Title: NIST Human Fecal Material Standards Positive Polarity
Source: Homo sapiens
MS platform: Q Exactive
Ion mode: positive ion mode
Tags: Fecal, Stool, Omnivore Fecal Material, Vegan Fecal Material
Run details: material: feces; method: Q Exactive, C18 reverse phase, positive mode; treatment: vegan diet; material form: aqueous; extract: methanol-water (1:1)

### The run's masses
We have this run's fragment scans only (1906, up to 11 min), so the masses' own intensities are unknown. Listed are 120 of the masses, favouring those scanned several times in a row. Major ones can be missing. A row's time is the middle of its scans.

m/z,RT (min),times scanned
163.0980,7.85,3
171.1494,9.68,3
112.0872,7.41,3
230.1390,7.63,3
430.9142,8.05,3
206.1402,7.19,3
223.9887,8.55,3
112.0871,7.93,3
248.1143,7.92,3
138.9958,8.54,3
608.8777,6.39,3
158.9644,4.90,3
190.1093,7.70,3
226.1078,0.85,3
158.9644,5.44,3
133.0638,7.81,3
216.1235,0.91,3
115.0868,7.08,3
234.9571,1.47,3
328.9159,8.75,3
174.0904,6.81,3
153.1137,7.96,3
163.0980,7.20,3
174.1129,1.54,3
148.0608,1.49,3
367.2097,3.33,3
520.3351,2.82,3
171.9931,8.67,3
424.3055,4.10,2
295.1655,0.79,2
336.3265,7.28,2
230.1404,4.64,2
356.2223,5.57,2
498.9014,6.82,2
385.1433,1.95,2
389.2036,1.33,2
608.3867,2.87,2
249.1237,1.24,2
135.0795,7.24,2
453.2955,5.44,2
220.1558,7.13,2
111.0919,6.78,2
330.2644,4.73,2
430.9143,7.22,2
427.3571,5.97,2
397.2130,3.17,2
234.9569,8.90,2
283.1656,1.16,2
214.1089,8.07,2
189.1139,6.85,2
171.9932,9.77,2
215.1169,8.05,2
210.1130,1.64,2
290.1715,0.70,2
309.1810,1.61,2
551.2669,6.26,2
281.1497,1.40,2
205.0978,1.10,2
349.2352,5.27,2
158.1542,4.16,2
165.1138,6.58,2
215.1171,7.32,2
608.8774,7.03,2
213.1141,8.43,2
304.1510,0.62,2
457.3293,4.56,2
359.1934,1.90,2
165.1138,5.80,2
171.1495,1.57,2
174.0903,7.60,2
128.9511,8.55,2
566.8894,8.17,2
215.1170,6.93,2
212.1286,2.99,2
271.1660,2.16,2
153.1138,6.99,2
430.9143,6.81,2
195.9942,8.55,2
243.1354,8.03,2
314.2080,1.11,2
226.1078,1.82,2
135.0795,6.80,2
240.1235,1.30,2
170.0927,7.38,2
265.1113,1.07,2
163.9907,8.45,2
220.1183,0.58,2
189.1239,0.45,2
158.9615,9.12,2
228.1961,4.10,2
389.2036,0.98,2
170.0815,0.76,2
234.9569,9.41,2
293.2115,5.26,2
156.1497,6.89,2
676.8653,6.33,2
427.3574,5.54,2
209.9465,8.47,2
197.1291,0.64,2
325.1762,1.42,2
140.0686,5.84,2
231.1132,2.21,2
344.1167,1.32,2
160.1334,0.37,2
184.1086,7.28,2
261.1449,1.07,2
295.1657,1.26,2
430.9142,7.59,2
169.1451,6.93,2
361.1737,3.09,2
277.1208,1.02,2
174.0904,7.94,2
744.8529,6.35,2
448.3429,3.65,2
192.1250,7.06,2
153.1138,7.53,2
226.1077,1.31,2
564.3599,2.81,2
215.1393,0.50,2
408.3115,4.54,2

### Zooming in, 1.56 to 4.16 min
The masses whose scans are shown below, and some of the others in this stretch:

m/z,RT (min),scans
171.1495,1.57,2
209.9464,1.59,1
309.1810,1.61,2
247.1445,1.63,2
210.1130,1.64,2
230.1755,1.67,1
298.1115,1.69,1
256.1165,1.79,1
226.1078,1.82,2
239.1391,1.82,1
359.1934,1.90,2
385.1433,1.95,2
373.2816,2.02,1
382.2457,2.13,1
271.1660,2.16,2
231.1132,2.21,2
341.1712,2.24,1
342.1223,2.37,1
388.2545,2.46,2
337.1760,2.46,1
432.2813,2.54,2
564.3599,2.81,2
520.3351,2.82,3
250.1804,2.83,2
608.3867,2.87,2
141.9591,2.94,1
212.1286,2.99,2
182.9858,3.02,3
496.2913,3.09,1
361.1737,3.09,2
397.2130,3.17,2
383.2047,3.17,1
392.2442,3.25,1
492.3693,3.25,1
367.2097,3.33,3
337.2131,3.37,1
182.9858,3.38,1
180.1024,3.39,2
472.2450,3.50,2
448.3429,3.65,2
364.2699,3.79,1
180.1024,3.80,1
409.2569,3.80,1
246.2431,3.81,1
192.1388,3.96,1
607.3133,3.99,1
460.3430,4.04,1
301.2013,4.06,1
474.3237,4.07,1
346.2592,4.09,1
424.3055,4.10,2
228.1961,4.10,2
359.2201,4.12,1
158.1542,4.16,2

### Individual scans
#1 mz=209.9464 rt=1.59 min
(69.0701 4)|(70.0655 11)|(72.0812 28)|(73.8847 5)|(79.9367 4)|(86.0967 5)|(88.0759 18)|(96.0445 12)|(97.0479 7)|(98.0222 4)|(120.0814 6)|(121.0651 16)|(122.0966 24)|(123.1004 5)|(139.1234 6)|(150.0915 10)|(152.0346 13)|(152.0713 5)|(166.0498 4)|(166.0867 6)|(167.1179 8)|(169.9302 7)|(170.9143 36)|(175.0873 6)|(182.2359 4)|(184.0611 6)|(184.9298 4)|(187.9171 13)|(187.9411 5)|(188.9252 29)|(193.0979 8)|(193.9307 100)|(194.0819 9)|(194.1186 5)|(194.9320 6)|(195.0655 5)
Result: No confident formula. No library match.

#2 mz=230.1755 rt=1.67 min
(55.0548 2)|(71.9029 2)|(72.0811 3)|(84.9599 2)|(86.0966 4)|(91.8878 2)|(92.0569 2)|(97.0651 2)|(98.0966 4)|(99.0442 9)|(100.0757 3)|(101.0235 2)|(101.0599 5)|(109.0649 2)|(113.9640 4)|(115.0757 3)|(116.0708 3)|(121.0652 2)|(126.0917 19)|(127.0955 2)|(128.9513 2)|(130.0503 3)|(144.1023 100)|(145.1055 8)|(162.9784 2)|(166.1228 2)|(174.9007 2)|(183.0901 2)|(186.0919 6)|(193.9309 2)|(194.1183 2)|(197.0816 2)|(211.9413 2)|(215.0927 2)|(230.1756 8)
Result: Ion C12H24NO3+, likely [M+H]+ of C12H23NO3; structure open. Confidence 0.74.
Annotated peaks:
  230.1756 C12H24NO3+ precursor
  144.1023 C7H14NO2+ (C5H10O lost)
  126.0917 C7H12NO+
  101.0599 C5H9O2+
  99.0442 C5H7O2+
  98.0966 C6H12N+
  86.0966 C5H12N+

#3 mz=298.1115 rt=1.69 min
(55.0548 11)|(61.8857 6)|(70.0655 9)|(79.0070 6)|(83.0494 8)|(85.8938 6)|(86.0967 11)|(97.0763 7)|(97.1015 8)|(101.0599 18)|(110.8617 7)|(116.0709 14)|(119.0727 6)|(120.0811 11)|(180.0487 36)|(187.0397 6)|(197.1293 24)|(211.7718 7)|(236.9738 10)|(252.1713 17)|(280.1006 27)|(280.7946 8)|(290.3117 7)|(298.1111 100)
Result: Best ion formula, uncertain: C14H20NO4S+. This scan alone may not settle the call. Confidence 0.73.
Annotated peaks:
  298.1111 C14H20NO4S+ precursor
  280.1006 C14H18NO3S+ (H2O lost)
  187.0397 C11H7O3+
  180.0487 C9H10NOS+
  120.0811 C8H10N+
  119.0727 C8H9N+•
  116.0709 C5H10NO2+
  101.0599 C5H9O2+
  97.1015 C7H13+
  86.0967 C5H12N+
  83.0494 C5H7O+
  70.0655 C4H8N+
  55.0548 C4H7+

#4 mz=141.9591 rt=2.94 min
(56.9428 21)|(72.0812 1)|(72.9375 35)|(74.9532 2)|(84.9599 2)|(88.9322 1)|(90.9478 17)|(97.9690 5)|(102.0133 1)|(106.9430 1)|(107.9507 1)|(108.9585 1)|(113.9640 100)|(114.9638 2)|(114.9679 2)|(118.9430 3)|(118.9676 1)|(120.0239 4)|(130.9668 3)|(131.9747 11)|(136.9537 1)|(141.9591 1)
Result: Likely inorganic or metal-containing ion. Confidence 0.80.

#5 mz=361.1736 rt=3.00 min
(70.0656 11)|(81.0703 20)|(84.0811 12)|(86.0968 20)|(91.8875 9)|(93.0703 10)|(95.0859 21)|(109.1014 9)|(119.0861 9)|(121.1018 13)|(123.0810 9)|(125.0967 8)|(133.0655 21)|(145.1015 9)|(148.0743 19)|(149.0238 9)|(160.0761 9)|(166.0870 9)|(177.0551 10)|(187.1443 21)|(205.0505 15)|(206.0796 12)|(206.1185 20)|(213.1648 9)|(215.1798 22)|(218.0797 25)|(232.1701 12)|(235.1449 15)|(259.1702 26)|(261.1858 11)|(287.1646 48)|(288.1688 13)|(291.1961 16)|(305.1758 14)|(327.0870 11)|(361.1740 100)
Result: Small ions: 166.0870 C9H12NO2+, 145.1015 C11H13+, 125.0967 C8H13O+, 123.0810 C8H11O+, 121.1018 C9H13+, 119.0861 C9H11+, 109.1014 C8H13+, 95.0859 C7H11+, 93.0703 C7H9+, 86.0968 C5H12N+, 84.0811 C5H10N+, 81.0703 C6H9+, 70.0656 C4H8N+. No confident formula. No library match.

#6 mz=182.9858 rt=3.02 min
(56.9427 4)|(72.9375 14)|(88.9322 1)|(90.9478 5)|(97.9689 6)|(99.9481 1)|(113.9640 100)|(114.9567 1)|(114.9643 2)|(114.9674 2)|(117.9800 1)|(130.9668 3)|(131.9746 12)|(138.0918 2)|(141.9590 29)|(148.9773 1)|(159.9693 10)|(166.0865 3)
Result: Likely inorganic or metal-containing ion. Confidence 0.80.

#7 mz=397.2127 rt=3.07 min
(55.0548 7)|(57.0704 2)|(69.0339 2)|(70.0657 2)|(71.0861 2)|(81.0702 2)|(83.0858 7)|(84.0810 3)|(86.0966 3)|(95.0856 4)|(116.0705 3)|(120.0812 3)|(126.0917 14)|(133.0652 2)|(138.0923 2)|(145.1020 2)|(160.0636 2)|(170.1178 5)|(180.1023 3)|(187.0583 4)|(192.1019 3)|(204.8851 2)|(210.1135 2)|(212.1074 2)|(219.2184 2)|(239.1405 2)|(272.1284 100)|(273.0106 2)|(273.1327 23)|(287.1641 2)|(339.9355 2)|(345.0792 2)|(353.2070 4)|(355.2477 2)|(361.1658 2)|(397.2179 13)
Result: Best ion formula, uncertain: C23H29N2O4+. Confidence 0.67.
Annotated peaks:
  397.2179 C23H29N2O4+ precursor
  272.1284 C16H18NO3+
  170.1178 C9H16NO2+
  126.0917 C7H12NO+
  83.0858 C6H11+
  55.0548 C4H7+

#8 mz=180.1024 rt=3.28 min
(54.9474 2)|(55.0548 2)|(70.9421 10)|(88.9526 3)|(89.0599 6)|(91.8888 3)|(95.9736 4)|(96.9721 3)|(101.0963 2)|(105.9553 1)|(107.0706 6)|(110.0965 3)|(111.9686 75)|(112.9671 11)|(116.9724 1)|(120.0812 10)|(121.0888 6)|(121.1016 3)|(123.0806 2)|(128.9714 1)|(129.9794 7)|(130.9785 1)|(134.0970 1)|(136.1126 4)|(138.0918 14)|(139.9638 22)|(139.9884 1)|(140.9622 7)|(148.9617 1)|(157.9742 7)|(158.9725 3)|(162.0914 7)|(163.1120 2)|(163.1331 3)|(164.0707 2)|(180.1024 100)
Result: Best ion formula, uncertain: C10H14NO2+. Much of the strong signal is not assigned to this ion.

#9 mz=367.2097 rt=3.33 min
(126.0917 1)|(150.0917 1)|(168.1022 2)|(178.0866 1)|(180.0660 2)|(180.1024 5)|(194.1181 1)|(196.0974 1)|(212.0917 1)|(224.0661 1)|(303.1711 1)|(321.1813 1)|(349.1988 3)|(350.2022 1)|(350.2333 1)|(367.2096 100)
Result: Best ion formula, uncertain: C18H32NaO6+. This scan alone may not settle the call.

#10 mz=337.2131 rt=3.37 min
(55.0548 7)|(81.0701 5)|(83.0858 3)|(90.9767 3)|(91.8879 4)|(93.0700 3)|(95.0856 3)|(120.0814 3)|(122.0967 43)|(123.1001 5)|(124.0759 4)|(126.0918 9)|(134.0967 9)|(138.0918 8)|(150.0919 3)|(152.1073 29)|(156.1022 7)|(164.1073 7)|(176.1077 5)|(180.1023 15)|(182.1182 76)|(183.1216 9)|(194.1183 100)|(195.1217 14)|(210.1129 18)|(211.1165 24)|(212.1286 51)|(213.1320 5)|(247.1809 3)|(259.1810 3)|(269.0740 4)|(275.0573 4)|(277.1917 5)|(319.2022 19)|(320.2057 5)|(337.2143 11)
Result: Best ion formula, uncertain: C18H29N2O4+. This scan alone may not settle the call. Confidence 0.73.
Annotated peaks:
  337.2143 C18H29N2O4+ precursor
  319.2022 C18H27N2O3+ (H2O lost)
  277.1917 C16H25N2O2+ (C2H4O2 lost)
  212.1286 C11H18NO3+
  210.1129 C11H16NO3+
  194.1183 C11H16NO2+
  182.1182 C10H16NO2+
  180.1023 C10H14NO2+
  176.1077 C11H14NO+
  164.1073 C10H14NO+
  156.1022 C8H14NO2+
  152.1073 C9H14NO+
  138.0918 C8H12NO+
  134.0967 C9H12N+
  126.0918 C7H12NO+
  124.0759 C7H10NO+
  122.0967 C8H12N+
  81.0701 C6H9+
  55.0548 C4H7+

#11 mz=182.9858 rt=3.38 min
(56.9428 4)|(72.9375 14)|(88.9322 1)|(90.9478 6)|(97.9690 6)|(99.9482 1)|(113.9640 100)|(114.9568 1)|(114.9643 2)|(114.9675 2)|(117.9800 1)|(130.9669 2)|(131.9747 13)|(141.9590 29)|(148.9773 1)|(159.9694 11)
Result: Likely inorganic or metal-containing ion. Confidence 0.80.

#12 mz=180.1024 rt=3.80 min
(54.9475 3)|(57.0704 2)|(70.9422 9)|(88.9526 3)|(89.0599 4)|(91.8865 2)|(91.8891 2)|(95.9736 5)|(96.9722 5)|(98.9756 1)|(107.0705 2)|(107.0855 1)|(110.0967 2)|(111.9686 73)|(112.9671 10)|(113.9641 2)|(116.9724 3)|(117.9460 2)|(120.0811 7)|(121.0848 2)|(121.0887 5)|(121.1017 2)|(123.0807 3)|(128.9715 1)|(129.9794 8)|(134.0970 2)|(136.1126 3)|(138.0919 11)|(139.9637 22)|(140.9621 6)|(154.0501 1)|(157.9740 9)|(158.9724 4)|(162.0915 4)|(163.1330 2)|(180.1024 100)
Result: Best ion formula, uncertain: C10H14NO2+.

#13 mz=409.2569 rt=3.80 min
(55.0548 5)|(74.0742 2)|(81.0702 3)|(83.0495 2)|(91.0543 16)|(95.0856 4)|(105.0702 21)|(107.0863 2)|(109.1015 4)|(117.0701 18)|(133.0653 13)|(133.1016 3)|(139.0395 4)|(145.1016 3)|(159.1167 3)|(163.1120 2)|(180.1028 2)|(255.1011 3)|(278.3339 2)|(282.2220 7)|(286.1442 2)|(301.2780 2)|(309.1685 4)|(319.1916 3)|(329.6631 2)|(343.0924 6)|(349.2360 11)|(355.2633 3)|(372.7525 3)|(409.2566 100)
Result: Ion C21H38NaO6+, likely [M+Na]+ of C21H38O6; structure open. This scan alone may not settle the call. Confidence 0.75.
Annotated peaks:
  409.2566 C21H38NaO6+ precursor
  349.2360 C19H34NaO4+ (C2H4O2 lost)
  309.1685 C15H26NaO5+
  163.1120 C11H15O+
  159.1167 C12H15+
  145.1016 C11H13+
  139.0395 C7H7O3+
  133.1016 C10H13+
  133.0653 C9H9O+
  117.0701 C9H9+
  109.1015 C8H13+
  107.0863 C8H11+
  105.0702 C8H9+
  95.0856 C7H11+
  91.0543 C7H7+
  83.0495 C5H7O+
  81.0702 C6H9+
  55.0548 C4H7+

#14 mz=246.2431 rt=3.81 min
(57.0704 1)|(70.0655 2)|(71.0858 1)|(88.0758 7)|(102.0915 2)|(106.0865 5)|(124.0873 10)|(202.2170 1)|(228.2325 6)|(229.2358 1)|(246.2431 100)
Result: The ion is C14H32NO2+. Confidence 1.00.
Annotated peaks:
  246.2431 C14H32NO2+ precursor
  228.2325 C14H30NO+ (H2O lost)
  202.2170 C12H28NO+ (C2H4O lost)
  71.0858 C5H11+
  57.0704 C4H9+

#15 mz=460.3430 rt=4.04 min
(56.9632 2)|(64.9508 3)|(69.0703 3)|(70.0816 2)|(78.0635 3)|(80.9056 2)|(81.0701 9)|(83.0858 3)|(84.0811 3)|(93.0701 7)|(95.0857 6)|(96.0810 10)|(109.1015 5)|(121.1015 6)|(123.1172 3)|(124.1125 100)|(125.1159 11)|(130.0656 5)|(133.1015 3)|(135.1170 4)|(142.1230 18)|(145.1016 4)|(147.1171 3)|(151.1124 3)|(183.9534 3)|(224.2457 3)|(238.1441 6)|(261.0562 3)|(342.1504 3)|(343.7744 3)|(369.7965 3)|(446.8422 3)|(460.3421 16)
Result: Tentative formulas, best first: C28H46NO4+ 0.72. If C28H46NO4+: fragment formulas: 238.1441 C13H20NO3+, 142.1230 C8H16NO+, 130.0656 C9H8N+, 124.1125 C8H14N+, 121.1015 C9H13+, 109.1015 C8H13+, 96.0810 C6H10N+, 95.0857 C7H11+, 93.0701 C7H9+, 81.0701 C6H9+. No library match.

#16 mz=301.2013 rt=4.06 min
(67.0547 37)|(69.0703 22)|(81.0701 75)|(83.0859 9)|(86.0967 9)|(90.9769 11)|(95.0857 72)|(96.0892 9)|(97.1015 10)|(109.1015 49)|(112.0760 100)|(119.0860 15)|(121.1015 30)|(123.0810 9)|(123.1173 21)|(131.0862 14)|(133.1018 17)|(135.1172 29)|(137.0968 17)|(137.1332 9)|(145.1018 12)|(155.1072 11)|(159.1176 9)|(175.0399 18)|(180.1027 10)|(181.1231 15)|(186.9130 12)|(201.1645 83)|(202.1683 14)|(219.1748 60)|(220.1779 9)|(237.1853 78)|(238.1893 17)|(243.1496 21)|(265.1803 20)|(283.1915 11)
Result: Ion C16H29O5+, likely [M+H]+ of C16H28O5; structure open. Confidence 0.96.
Annotated peaks:
  283.1915 C16H27O4+ (H2O lost)
  265.1803 C16H25O3+ (2 H2O lost)
  237.1853 C15H25O2+ (CH2O2 + H2O lost)
  219.1748 C15H23O+
  201.1645 C15H21+
  181.1231 C11H17O2+
  159.1176 C12H15+
  155.1072 C9H15O2+
  145.1018 C11H13+
  137.1332 C10H17+
  137.0968 C9H13O+
  135.1172 C10H15+
  133.1018 C10H13+
  131.0862 C10H11+
  123.1173 C9H15+
  123.0810 C8H11O+
  121.1015 C9H13+
  119.0860 C9H11+
  109.1015 C8H13+
  97.1015 C7H13+
  95.0857 C7H11+
  83.0859 C6H11+
  81.0701 C6H9+
  69.0703 C5H9+
  67.0547 C5H7+

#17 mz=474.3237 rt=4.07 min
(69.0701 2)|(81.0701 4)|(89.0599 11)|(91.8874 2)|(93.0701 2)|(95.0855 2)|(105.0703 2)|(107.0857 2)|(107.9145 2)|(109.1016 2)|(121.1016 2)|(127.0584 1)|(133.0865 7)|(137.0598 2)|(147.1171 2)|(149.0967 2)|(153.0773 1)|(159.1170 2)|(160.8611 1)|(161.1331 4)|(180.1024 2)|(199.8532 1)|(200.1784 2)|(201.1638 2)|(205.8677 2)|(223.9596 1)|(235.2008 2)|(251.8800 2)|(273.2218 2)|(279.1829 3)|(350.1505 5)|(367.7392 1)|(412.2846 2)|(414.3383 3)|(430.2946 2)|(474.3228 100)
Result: Small ions: 161.1331 C12H17+, 159.1170 C12H15+, 153.0773 C6H9N4O+, 149.0967 C10H13O+, 147.1171 C11H15+, 133.0865 C6H13O3+, 121.1016 C9H13+, 109.1016 C8H13+, 107.0857 C8H11+, 105.0703 C8H9+, 95.0855 C7H11+, 93.0701 C7H9+, 89.0599 C4H9O2+, 81.0701 C6H9+, 69.0701 C5H9+. No confident formula. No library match.

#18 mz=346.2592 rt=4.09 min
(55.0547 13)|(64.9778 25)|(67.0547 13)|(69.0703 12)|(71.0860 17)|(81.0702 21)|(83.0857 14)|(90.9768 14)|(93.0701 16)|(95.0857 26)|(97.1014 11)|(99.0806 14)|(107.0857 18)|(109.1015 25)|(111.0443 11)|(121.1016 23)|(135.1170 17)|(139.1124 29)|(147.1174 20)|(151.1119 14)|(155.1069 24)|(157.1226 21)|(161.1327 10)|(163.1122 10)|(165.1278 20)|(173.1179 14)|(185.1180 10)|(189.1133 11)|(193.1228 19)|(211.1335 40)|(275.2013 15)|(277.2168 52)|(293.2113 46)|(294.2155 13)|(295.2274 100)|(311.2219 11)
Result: Ion C18H36NO5+, likely [M+NH4]+ of C18H32O5; structure open. Confidence 0.95.
Annotated peaks:
  311.2219 C18H31O4+ (H2O + NH3 lost)
  293.2113 C18H29O3+ (2 H2O + NH3 lost)
  275.2013 C18H27O2+
  189.1133 C9H17O4+
  185.1180 C10H17O3+
  173.1179 C9H17O3+
  165.1278 C11H17O+
  163.1122 C11H15O+
  161.1327 C12H17+
  157.1226 C9H17O2+
  155.1069 C9H15O2+
  151.1119 C10H15O+
  147.1174 C11H15+
  139.1124 C9H15O+
  135.1170 C10H15+
  121.1016 C9H13+
  111.0443 C6H7O2+
  109.1015 C8H13+
  107.0857 C8H11+
  99.0806 C6H11O+
  97.1014 C7H13+
  95.0857 C7H11+
  93.0701 C7H9+
  83.0857 C6H11+
  81.0702 C6H9+
  71.0860 C5H11+
  69.0703 C5H9+
  67.0547 C5H7+
  55.0547 C4H7+

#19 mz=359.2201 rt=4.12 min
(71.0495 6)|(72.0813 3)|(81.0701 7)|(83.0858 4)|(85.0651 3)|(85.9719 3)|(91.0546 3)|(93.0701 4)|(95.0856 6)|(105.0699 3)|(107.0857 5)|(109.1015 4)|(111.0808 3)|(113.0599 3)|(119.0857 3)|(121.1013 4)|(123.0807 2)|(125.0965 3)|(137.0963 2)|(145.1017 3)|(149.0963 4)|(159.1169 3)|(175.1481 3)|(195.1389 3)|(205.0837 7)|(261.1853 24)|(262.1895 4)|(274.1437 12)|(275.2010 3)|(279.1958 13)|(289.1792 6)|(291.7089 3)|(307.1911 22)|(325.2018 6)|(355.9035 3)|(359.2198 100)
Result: Ion C20H32NaO4+, likely [M+Na]+ of C20H32O4; structure open. Confidence 0.71.
Annotated peaks:
  359.2198 C20H32NaO4+ precursor
  307.1911 C18H27O4+ (C2H5Na lost)
  279.1958 C17H27O3+ (C3H5NaO lost)
  275.2010 C18H27O2+ (C2H5NaO2 lost)
  261.1853 C17H25O2+ (C3H7NaO2 lost)
  205.0837 C10H14NaO3+
  195.1389 C12H19O2+
  175.1481 C13H19+
  159.1169 C12H15+
  149.0963 C10H13O+
  145.1017 C11H13+
  137.0963 C9H13O+
  125.0965 C8H13O+
  123.0807 C8H11O+
  121.1013 C9H13+
  119.0857 C9H11+
  113.0599 C6H9O2+
  111.0808 C7H11O+
  109.1015 C8H13+
  107.0857 C8H11+
  105.0699 C8H9+
  95.0856 C7H11+
  93.0701 C7H9+
  91.0546 C7H7+
  85.0651 C5H9O+
  83.0858 C6H11+
  81.0701 C6H9+
  71.0495 C4H7O+

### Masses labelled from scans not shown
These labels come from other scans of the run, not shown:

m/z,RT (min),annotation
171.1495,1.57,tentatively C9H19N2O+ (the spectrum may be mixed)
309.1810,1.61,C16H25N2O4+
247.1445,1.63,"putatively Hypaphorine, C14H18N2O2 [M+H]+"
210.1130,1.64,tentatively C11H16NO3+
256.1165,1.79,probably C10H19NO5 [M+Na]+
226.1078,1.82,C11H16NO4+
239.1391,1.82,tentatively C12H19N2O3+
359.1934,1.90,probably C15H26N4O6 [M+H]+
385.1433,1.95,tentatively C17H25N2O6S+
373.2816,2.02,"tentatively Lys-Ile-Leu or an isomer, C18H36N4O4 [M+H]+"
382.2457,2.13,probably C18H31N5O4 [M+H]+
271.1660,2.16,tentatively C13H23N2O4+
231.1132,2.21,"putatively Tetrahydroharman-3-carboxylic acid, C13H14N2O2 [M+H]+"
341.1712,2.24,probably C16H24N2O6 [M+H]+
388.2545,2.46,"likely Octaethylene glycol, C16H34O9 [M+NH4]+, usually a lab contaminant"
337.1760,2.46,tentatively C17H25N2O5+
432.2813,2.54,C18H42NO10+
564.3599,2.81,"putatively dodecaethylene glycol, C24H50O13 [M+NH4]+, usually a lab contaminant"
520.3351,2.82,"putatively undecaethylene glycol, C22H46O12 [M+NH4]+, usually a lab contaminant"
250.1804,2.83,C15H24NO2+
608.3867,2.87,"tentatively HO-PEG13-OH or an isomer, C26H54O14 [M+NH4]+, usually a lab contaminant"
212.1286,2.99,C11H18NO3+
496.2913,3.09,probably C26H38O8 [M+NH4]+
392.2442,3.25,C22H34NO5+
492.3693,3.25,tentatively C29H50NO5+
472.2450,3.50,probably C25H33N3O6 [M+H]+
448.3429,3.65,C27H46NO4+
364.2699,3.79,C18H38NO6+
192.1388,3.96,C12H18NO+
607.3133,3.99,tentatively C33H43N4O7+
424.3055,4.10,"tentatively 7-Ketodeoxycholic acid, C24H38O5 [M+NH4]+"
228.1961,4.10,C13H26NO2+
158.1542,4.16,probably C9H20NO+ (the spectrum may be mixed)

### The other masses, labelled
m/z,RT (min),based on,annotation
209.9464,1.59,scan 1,no label
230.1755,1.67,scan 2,probably C12H23NO3 [M+H]+
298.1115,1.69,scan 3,tentatively C14H20NO4S+
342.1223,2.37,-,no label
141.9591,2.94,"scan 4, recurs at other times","probably an inorganic or metal-containing ion (perhaps background, or a peak's tail)"
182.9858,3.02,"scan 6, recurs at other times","probably an inorganic or metal-containing ion (perhaps background, or a peak's tail)"
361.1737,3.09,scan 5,no label
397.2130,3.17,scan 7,tentatively C23H29N2O4+
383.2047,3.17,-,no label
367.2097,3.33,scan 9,tentatively C18H32NaO6+
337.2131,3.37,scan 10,tentatively C18H29N2O4+
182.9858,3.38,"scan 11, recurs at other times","probably an inorganic or metal-containing ion (perhaps background, or a peak's tail)"
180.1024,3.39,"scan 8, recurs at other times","tentatively C10H14NO2+ (the spectrum may be mixed) (perhaps background, or a peak's tail)"
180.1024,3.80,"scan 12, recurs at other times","tentatively C10H14NO2+ (perhaps background, or a peak's tail)"
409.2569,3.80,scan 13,probably C21H38O6 [M+Na]+
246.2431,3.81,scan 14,C14H32NO2+
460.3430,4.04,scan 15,no label
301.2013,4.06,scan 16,probably C16H28O5 [M+H]+
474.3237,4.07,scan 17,no label
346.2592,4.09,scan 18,probably C18H32O5 [M+NH4]+
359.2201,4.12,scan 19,probably C20H32O4 [M+Na]+